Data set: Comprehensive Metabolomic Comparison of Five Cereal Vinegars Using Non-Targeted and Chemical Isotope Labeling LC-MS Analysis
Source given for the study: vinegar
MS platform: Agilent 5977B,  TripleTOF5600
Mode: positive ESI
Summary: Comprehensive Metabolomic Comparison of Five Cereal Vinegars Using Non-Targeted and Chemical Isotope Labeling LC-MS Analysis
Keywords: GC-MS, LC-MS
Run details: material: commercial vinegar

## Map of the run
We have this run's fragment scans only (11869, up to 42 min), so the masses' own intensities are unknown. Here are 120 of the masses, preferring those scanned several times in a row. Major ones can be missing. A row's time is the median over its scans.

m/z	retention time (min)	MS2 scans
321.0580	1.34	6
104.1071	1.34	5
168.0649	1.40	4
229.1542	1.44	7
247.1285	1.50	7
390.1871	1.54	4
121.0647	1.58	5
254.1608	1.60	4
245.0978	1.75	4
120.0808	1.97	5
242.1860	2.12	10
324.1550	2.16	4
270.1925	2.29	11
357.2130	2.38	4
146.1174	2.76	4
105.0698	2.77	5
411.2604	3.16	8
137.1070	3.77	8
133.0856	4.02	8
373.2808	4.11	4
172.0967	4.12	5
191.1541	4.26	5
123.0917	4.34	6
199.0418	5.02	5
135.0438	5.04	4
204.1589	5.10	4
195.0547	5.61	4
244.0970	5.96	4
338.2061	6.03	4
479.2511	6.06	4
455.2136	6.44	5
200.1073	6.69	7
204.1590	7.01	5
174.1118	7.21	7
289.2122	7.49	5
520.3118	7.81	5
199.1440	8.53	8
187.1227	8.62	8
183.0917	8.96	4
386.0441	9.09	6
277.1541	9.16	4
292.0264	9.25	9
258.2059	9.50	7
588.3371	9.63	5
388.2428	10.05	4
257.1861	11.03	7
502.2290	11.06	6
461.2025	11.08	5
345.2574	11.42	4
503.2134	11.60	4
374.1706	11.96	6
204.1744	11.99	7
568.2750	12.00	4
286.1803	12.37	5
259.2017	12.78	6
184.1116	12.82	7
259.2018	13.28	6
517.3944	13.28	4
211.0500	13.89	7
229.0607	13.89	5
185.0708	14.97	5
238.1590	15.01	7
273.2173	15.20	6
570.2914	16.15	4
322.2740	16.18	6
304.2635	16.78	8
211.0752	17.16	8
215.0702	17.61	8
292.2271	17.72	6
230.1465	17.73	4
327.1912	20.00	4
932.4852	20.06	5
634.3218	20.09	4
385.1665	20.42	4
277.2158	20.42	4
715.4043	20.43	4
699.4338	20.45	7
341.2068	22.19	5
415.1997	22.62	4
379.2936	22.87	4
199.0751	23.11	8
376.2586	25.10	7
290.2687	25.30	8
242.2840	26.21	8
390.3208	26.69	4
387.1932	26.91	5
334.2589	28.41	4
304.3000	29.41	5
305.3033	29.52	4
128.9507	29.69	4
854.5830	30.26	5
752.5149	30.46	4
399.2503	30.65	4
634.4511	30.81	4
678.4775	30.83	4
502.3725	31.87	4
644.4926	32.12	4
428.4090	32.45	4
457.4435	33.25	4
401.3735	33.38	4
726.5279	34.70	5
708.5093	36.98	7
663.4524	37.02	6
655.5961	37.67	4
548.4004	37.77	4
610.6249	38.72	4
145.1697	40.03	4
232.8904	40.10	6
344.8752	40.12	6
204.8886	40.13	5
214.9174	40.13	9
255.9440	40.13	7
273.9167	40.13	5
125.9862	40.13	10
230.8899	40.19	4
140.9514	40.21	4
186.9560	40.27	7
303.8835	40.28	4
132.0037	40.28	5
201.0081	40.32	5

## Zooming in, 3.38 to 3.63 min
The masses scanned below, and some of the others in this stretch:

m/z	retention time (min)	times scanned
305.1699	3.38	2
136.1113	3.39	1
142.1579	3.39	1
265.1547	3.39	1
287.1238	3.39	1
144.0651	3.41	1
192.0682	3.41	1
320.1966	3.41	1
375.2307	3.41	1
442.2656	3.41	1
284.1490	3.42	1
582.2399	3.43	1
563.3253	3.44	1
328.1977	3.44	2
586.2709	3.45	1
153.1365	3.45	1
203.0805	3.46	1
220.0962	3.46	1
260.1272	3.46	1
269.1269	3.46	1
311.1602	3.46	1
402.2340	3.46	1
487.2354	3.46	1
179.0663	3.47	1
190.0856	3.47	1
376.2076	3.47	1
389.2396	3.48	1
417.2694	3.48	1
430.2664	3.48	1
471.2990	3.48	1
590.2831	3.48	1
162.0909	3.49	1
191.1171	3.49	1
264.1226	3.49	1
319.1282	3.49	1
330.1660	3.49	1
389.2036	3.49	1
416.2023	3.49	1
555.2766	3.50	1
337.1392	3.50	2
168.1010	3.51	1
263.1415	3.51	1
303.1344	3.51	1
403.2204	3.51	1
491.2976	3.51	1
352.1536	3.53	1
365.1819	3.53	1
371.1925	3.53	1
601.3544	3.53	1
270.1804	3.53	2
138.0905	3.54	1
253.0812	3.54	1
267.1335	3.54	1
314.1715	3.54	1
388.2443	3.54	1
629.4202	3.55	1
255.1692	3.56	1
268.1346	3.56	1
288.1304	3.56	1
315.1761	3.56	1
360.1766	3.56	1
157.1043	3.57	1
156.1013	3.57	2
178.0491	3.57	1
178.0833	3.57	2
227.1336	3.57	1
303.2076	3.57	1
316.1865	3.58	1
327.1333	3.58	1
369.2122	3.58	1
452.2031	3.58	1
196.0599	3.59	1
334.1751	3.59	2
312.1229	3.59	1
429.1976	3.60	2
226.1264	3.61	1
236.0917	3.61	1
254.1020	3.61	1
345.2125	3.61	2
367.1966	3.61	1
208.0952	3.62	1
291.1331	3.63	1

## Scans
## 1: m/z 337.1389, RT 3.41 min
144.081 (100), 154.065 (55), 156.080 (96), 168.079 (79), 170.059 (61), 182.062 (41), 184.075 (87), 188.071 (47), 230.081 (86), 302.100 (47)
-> C16H21N2O6+ fits the precursor's mass; [M+H]+ of C16H20N2O6. Structure not assigned.
Fragment ions: 144.081: C10H10N+ (C6H11NO6 lost); 154.065: C11H8N+ (C5H13NO6 lost); 156.080: C11H10N+ (C5H11NO6 lost); 170.059: C11H8NO+ (C5H13NO5 lost); 188.071: C11H10NO2+ (C5H11NO4 lost); 230.081: C13H12NO3+ (C3H9NO3 lost); 302.100: C16H16NO5+ (H2O + NH3 lost)

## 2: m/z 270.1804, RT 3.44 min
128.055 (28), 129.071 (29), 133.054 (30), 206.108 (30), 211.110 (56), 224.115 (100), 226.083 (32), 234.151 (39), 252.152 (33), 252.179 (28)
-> Unassigned.

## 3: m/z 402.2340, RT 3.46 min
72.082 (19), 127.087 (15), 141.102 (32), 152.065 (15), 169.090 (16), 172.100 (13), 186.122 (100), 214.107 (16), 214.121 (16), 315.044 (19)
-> Unassigned.

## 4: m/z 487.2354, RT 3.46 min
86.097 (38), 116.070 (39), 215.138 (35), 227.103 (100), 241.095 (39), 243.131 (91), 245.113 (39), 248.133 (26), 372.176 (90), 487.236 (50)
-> Small ions: 116.070 C5H10NO2+, 86.097 C5H12N+. Commonly read as 86.097 (leucine or isoleucine immonium), though other structures fit.

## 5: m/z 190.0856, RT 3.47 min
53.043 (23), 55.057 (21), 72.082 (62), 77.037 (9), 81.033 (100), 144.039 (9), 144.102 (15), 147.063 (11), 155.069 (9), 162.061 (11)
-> Ion formula probably C11H12NO2+.

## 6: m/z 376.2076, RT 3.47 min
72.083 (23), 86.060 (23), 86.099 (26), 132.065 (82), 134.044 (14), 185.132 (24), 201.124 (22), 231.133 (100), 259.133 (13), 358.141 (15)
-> Ion formula probably C16H30N3O7+.
Fragment ions: 86.060: C4H8NO+; 132.065: C5H10NO3+; 134.044: C4H8NO4+; 185.132: C14H17+; 201.124: C9H17N2O3+ (C7H13NO4 lost); 231.133: C10H19N2O4+ (C6H11NO3 lost)

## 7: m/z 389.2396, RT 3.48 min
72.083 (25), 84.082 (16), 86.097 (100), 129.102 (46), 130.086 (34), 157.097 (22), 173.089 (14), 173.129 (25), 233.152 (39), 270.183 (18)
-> Ion formula probably C17H33N4O6+.
Fragment ions: 84.082: C5H10N+; 86.097: C5H12N+; 129.102: C6H13N2O+; 130.086: C6H12NO2+; 157.097: C7H13N2O2+; 173.129: C8H17N2O2+; 233.152: C10H21N2O4+ (C7H12N2O2 lost); 270.183: C13H24N3O3+ (C4H9NO3 lost)

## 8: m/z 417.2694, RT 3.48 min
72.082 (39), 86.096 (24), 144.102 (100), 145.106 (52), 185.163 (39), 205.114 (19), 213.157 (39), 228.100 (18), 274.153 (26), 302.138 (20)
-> C19H37N4O6+; most likely C19H36N4O6 as [M+H]+. No structure assigned. Class: Polypeptides.
Fragment ions: 72.082: C4H10N+; 86.096: C5H12N+; 144.102: C7H14NO2+

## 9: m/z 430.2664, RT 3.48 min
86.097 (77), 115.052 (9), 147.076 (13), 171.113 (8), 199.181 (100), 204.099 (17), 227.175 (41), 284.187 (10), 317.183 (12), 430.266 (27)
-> C19H36N5O6+; most likely C19H35N5O6 as [M+H]+. No structure assigned. Class: Polypeptides.
Fragment ions: 86.097: C5H12N+; 147.076: C5H11N2O3+; 171.113: C8H15N2O2+; 199.181: C11H23N2O+; 204.099: C7H14N3O4+; 227.175: C12H23N2O2+; 317.183: C13H25N4O5+ (C6H11NO lost); 430.266: C19H36N5O6+ (precursor)

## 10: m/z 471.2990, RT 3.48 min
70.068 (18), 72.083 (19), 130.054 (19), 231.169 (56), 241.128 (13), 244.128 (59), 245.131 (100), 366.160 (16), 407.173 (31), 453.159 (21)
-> Unassigned.

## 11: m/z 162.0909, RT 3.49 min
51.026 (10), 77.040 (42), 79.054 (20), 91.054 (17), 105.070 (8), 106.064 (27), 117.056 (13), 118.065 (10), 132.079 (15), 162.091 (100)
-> C10H12NO+; most likely C10H11NO as [M+H]+. No structure assigned.
Fragment ions: 77.040: C6H5+ (C4H7NO lost); 79.054: C6H7+ (C4H5NO lost); 91.054: C7H7+ (C3H5NO lost); 105.070: C8H9+ (C2H3NO lost); 106.064: C7H8N+ (C3H4O lost); 118.065: C8H8N+ (C2H4O lost); 162.091: C10H12NO+ (precursor)

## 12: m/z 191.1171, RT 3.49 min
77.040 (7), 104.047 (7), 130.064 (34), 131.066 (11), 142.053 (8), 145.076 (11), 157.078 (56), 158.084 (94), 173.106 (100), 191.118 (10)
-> C11H15N2O+; most likely C11H14N2O as [M+H]+. No structure assigned.
Fragment ions: 77.040: C6H5+ (C5H10N2O lost); 130.064: C9H8N+ (C2H7NO lost); 145.076: C9H9N2+ (C2H6O lost); 173.106: C11H13N2+ (H2O lost); 191.118: C11H15N2O+ (precursor)

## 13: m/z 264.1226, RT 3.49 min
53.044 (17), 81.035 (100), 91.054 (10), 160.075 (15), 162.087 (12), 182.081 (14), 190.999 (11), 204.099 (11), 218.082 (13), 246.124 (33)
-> Ion formula probably C14H18NO4+. Some main peaks are unassigned, so the spectrum may be mixed.

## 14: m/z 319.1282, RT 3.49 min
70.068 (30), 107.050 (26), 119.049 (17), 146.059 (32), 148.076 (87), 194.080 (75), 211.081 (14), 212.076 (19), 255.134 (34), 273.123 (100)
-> C16H19N2O5+; most likely C16H18N2O5 as [M+H]+. No structure assigned. Class: Carboxylic acids and derivatives.
Fragment ions: 107.050: C7H7O+; 119.049: C8H7O+; 146.059: C9H8NO+ (C7H11NO4 lost); 148.076: C9H10NO+ (C7H9NO4 lost); 194.080: C10H12NO3+ (C6H7NO2 lost); 273.123: C15H17N2O3+ (CH2O2 lost)

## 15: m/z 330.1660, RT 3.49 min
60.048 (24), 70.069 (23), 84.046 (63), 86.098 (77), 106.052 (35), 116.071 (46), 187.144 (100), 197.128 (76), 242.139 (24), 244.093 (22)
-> Ion formula probably C14H24N3O6+.
Fragment ions: 84.046: C4H6NO+; 116.071: C5H10NO2+; 187.144: C9H19N2O2+ (C5H5NO4 lost); 197.128: C10H17N2O2+ (C4H7NO4 lost); 242.139: C12H20NO4+ (C2H4N2O2 lost); 244.093: C9H14N3O5+ (C5H10O lost)

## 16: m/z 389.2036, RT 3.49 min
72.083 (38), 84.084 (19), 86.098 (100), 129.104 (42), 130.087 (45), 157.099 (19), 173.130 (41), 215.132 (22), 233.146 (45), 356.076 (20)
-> Ion formula probably C16H29N4O7+. Another ion of the same compound would help confirm this.
Fragment ions: 86.098: C5H12N+; 129.104: C6H13N2O+; 130.087: C6H12NO2+; 173.130: C8H17N2O2+

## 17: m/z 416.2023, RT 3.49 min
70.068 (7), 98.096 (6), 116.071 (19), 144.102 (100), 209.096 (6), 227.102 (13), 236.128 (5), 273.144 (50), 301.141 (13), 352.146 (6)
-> Ion formula probably C18H30N3O8+.
Fragment ions: 98.096: C6H12N+; 116.071: C5H10NO2+; 144.102: C7H14NO2+; 209.096: C15H13O+; 227.102: C10H15N2O4+ (C8H15NO4 lost); 236.128: C13H18NO3+ (C5H12N2O5 lost); 273.144: C12H21N2O5+ (C6H9NO3 lost); 301.141: C13H21N2O6+ (C5H9NO2 lost)

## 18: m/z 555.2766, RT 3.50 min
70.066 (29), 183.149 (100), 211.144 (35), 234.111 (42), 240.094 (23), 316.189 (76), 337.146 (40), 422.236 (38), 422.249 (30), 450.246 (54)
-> Small ions: 70.066 C4H8N+. Commonly read as 70.066 (proline immonium), though other structures fit.

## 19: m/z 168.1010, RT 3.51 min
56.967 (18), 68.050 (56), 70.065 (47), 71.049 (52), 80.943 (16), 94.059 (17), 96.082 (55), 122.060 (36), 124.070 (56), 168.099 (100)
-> Neutral losses: C2H6O to 122.060. Small ions: 96.082 C6H10N+, 70.065 C4H8N+, 68.050 C4H6N+. Commonly read as 70.065 (proline immonium), though other structures fit.

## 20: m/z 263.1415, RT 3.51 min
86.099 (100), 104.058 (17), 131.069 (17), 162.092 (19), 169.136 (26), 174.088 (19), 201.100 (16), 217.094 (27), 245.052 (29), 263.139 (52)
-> No annotation.

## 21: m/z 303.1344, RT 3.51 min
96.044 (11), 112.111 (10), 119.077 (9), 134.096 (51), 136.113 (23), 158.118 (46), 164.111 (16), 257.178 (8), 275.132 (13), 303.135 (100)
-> Small ions: 158.118 C8H16NO2+, 136.113 C9H14N+, 134.096 C9H12N+, 112.111 C7H14N+. Ranked ion formulas (unconfirmed): C16H19N2O4+, score 0.28.

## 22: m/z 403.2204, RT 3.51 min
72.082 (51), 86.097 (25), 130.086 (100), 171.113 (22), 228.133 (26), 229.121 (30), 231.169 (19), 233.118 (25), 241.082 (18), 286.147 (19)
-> Small ions: 86.097 C5H12N+, 72.082 C4H10N+. Commonly read as 86.097 (leucine or isoleucine immonium), though other structures fit.

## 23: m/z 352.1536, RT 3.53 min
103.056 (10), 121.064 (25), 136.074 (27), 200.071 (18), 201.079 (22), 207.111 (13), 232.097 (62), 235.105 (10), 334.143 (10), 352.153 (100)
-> The ion is C21H22NO4+.
Fragment ions: 103.056: C8H7+; 121.064: C8H9O+; 200.071: C12H10NO2+ (C9H12O2 lost); 232.097: C13H14NO3+ (C8H8O lost); 334.143: C21H20NO3+ (H2O lost); 352.153: C21H22NO4+ (precursor)

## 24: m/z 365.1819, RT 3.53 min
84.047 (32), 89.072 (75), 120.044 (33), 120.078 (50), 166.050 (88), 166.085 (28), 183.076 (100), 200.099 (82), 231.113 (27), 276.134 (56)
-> Tentatively Ala-Gln-Phe, CC(N)C(=O)NC(CCC(N)=O)C(=O)NC(Cc1ccccc1)C(=O)O or a related isomer (C17H24N4O5, [M+H]+).
Fragment ions: 89.072: C3H9N2O+; 120.044: C7H6NO+; 166.050: C8H8NO3+ (C9H17N3O2 lost); 183.076: C8H11N2O3+ (C9H14N2O2 lost); 231.113: C13H15N2O2+ (C4H10N2O3 lost); 276.134: C14H18N3O3+ (C3H7NO2 lost)

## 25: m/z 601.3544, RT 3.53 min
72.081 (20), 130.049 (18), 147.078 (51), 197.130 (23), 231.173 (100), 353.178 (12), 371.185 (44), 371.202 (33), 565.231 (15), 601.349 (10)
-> C27H49N6O9+; most likely C27H48N6O9 as [M+H]+. No structure assigned. Class: Carboxylic acids and derivatives.
Fragment ions: 72.081: C4H10N+; 147.078: C5H11N2O3+; 197.130: C10H17N2O2+; 601.349: C27H49N6O9+ (precursor)

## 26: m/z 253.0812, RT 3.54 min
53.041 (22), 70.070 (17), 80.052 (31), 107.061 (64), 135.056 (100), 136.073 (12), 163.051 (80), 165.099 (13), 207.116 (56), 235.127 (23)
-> C11H13N2O5+; most likely C11H12N2O5 as [M+H]+. No structure assigned.
Fragment ions: 107.061: C6H7N2+ (C5H6O5 lost); 135.056: C7H7N2O+ (C4H6O4 lost); 163.051: C8H7N2O2+ (C3H6O3 lost)
Structure candidates for C11H12N2O5 [M+H]+, most likely first: 0.29 4-(Acetylamino)-3-[(hydroxyacetyl)amino]benzoic acid, CC(=O)Nc1ccc(C(=O)O)cc1NC(=O)CO; 0.71 none of these

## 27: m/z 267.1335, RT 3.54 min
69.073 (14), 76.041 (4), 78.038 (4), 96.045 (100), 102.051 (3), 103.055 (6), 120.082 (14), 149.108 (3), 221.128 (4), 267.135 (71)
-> C13H19N2O4+; most likely C13H18N2O4 as [M+H]+. No structure assigned. Class: Carboxylic acids and derivatives.
Fragment ions: 96.045: C5H6NO+ (C8H13NO3 lost); 103.055: C8H7+ (C5H12N2O4 lost); 120.082: C8H10N+ (C5H9NO4 lost); 267.135: C13H19N2O4+ (precursor)

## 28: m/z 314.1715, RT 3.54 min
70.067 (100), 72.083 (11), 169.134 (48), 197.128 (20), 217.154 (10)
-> Ion formula probably C14H24N3O5+. Some main peaks are unassigned, so the spectrum may be mixed.

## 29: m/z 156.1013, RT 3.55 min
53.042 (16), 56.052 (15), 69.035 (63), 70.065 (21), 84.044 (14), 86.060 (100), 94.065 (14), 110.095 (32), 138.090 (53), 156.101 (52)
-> The ion is C8H14NO2+.
Fragment ions: 69.035: C4H5O+ (C4H9NO lost); 70.065: C4H8N+ (C4H6O2 lost); 84.044: C4H6NO+ (C4H8O lost); 86.060: C4H8NO+ (C4H6O lost); 94.065: C6H8N+ (C2H6O2 lost); 138.090: C8H12NO+ (H2O lost); 156.101: C8H14NO2+ (precursor)

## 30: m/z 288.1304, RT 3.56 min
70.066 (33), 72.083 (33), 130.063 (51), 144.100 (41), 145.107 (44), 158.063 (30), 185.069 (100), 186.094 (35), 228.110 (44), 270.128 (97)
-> Neutral losses: C2H4O2 to 228.110. Small ions: 70.066 C4H8N+. Commonly read as 70.066 (proline immonium), though other structures fit.

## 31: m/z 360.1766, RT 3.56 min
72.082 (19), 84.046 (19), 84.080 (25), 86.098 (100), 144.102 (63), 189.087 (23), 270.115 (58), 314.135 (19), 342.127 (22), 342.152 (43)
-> Neutral losses: C2H6O to 314.135. Small ions: 86.098 C5H12N+, 84.080 C5H10N+, 84.046 C4H6NO+, 72.082 C4H10N+. Commonly read as 86.098 (leucine or isoleucine immonium), 84.080 (lysine or pipecolate immonium), 84.046 (glutamate or glutamine fragment), though other structures fit.

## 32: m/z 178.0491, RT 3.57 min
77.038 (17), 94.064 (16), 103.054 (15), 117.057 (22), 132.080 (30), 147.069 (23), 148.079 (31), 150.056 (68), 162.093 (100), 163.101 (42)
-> Ion formula probably C9H8NO3+. Some main peaks are unassigned, so the spectrum may be mixed.

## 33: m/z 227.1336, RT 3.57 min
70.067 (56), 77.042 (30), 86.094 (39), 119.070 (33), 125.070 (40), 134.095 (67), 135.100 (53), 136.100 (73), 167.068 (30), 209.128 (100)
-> No confident match or formula.

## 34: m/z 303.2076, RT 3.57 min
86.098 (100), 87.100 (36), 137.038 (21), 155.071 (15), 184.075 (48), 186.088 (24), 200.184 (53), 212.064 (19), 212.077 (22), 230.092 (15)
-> Small ions: 86.098 C5H12N+.

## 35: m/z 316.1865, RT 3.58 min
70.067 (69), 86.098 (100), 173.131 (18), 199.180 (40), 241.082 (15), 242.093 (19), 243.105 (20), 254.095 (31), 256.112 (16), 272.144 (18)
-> Small ions: 86.098 C5H12N+. Commonly read as 86.098 (leucine or isoleucine immonium), though other structures fit.

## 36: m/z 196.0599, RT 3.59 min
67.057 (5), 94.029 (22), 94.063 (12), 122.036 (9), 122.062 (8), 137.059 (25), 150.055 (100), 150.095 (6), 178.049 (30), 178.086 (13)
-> C9H10NO4+; most likely C9H9NO4 as [M+H]+. No structure assigned.
Fragment ions: 94.029: C5H4NO+ (C4H6O3 lost); 137.059: C8H9O2+ (CHNO2 lost); 150.055: C8H8NO2+ (CH2O2 lost); 178.049: C9H8NO3+ (H2O lost)

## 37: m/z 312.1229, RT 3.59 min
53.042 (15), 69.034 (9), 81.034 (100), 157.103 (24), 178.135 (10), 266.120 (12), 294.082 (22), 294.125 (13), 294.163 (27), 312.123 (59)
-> Ion formula probably C18H18NO4+.

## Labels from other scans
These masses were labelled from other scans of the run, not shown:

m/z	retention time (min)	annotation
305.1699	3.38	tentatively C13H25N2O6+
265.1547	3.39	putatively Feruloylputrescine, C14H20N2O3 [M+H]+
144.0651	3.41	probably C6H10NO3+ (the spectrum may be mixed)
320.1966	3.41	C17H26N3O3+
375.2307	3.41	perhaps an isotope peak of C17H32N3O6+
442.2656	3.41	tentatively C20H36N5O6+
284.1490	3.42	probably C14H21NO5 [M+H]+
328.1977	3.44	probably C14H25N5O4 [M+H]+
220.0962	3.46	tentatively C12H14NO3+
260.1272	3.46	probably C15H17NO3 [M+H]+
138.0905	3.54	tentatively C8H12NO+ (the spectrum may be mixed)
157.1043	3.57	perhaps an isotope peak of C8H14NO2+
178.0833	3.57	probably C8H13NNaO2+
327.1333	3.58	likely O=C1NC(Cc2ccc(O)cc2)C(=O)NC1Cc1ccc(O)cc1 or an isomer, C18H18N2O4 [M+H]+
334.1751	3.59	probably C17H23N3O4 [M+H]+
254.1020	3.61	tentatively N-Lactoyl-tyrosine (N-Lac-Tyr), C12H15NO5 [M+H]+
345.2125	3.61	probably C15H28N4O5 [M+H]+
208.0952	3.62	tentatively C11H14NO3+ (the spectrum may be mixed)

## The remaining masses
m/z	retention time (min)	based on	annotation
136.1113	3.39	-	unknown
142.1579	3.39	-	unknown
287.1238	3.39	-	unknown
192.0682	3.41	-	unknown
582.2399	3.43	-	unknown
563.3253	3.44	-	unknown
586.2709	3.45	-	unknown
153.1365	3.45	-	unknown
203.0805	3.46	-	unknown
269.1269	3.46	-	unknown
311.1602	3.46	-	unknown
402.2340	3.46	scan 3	unknown
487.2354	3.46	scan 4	unknown
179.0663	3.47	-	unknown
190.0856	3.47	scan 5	tentatively C11H12NO2+
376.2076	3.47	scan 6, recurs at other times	tentatively C16H30N3O7+ (perhaps background, or a peak's tail)
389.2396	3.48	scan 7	tentatively C17H33N4O6+
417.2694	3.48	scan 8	probably C19H36N4O6 [M+H]+
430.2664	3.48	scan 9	probably C19H35N5O6 [M+H]+
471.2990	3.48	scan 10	unknown
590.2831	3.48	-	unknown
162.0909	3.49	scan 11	probably C10H11NO [M+H]+
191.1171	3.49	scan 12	probably C11H14N2O [M+H]+
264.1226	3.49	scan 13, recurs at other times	tentatively C14H18NO4+ (the spectrum may be mixed) (perhaps background, or a peak's tail)
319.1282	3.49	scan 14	probably C16H18N2O5 [M+H]+
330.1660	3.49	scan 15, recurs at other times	tentatively C14H24N3O6+ (perhaps background, or a peak's tail)
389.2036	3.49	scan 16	tentatively C16H29N4O7+
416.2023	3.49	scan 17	tentatively C18H30N3O8+
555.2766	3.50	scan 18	unknown
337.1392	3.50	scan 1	probably C16H20N2O6 [M+H]+
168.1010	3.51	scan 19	unknown
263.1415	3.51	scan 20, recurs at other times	unknown (perhaps background, or a peak's tail)
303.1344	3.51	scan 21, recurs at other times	unknown (perhaps background, or a peak's tail)
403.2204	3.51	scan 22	unknown
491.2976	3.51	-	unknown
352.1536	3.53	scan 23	C21H22NO4+
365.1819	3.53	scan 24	tentatively Ala-Gln-Phe or an isomer, C17H24N4O5 [M+H]+
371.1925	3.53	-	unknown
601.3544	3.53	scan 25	probably C27H48N6O9 [M+H]+
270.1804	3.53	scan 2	unknown
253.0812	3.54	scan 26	probably C11H12N2O5 [M+H]+
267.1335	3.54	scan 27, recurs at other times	probably C13H18N2O4 [M+H]+ (perhaps background, or a peak's tail)
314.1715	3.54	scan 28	tentatively C14H24N3O5+ (the spectrum may be mixed)
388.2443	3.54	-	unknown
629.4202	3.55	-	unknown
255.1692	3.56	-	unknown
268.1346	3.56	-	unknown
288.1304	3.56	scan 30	unknown
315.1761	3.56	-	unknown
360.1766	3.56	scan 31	unknown
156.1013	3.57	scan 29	C8H14NO2+
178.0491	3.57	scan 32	tentatively C9H8NO3+ (the spectrum may be mixed)
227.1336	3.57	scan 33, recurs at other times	unknown (perhaps background, or a peak's tail)
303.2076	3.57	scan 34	unknown
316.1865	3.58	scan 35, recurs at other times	unknown (perhaps background, or a peak's tail)
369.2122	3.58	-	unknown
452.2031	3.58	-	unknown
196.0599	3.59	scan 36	probably C9H9NO4 [M+H]+
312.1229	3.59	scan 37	tentatively C18H18NO4+
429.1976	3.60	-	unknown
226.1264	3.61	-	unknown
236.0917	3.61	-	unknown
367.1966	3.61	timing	probably [M+Na]+ of the molecule that gives 345.2125 (C15H28N4O5)
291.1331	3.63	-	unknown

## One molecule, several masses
- At 3.61 min, 2 masses probably come from one molecule, C15H28N4O5: 345.2125 [M+H]+ and 367.1966 [M+Na]+.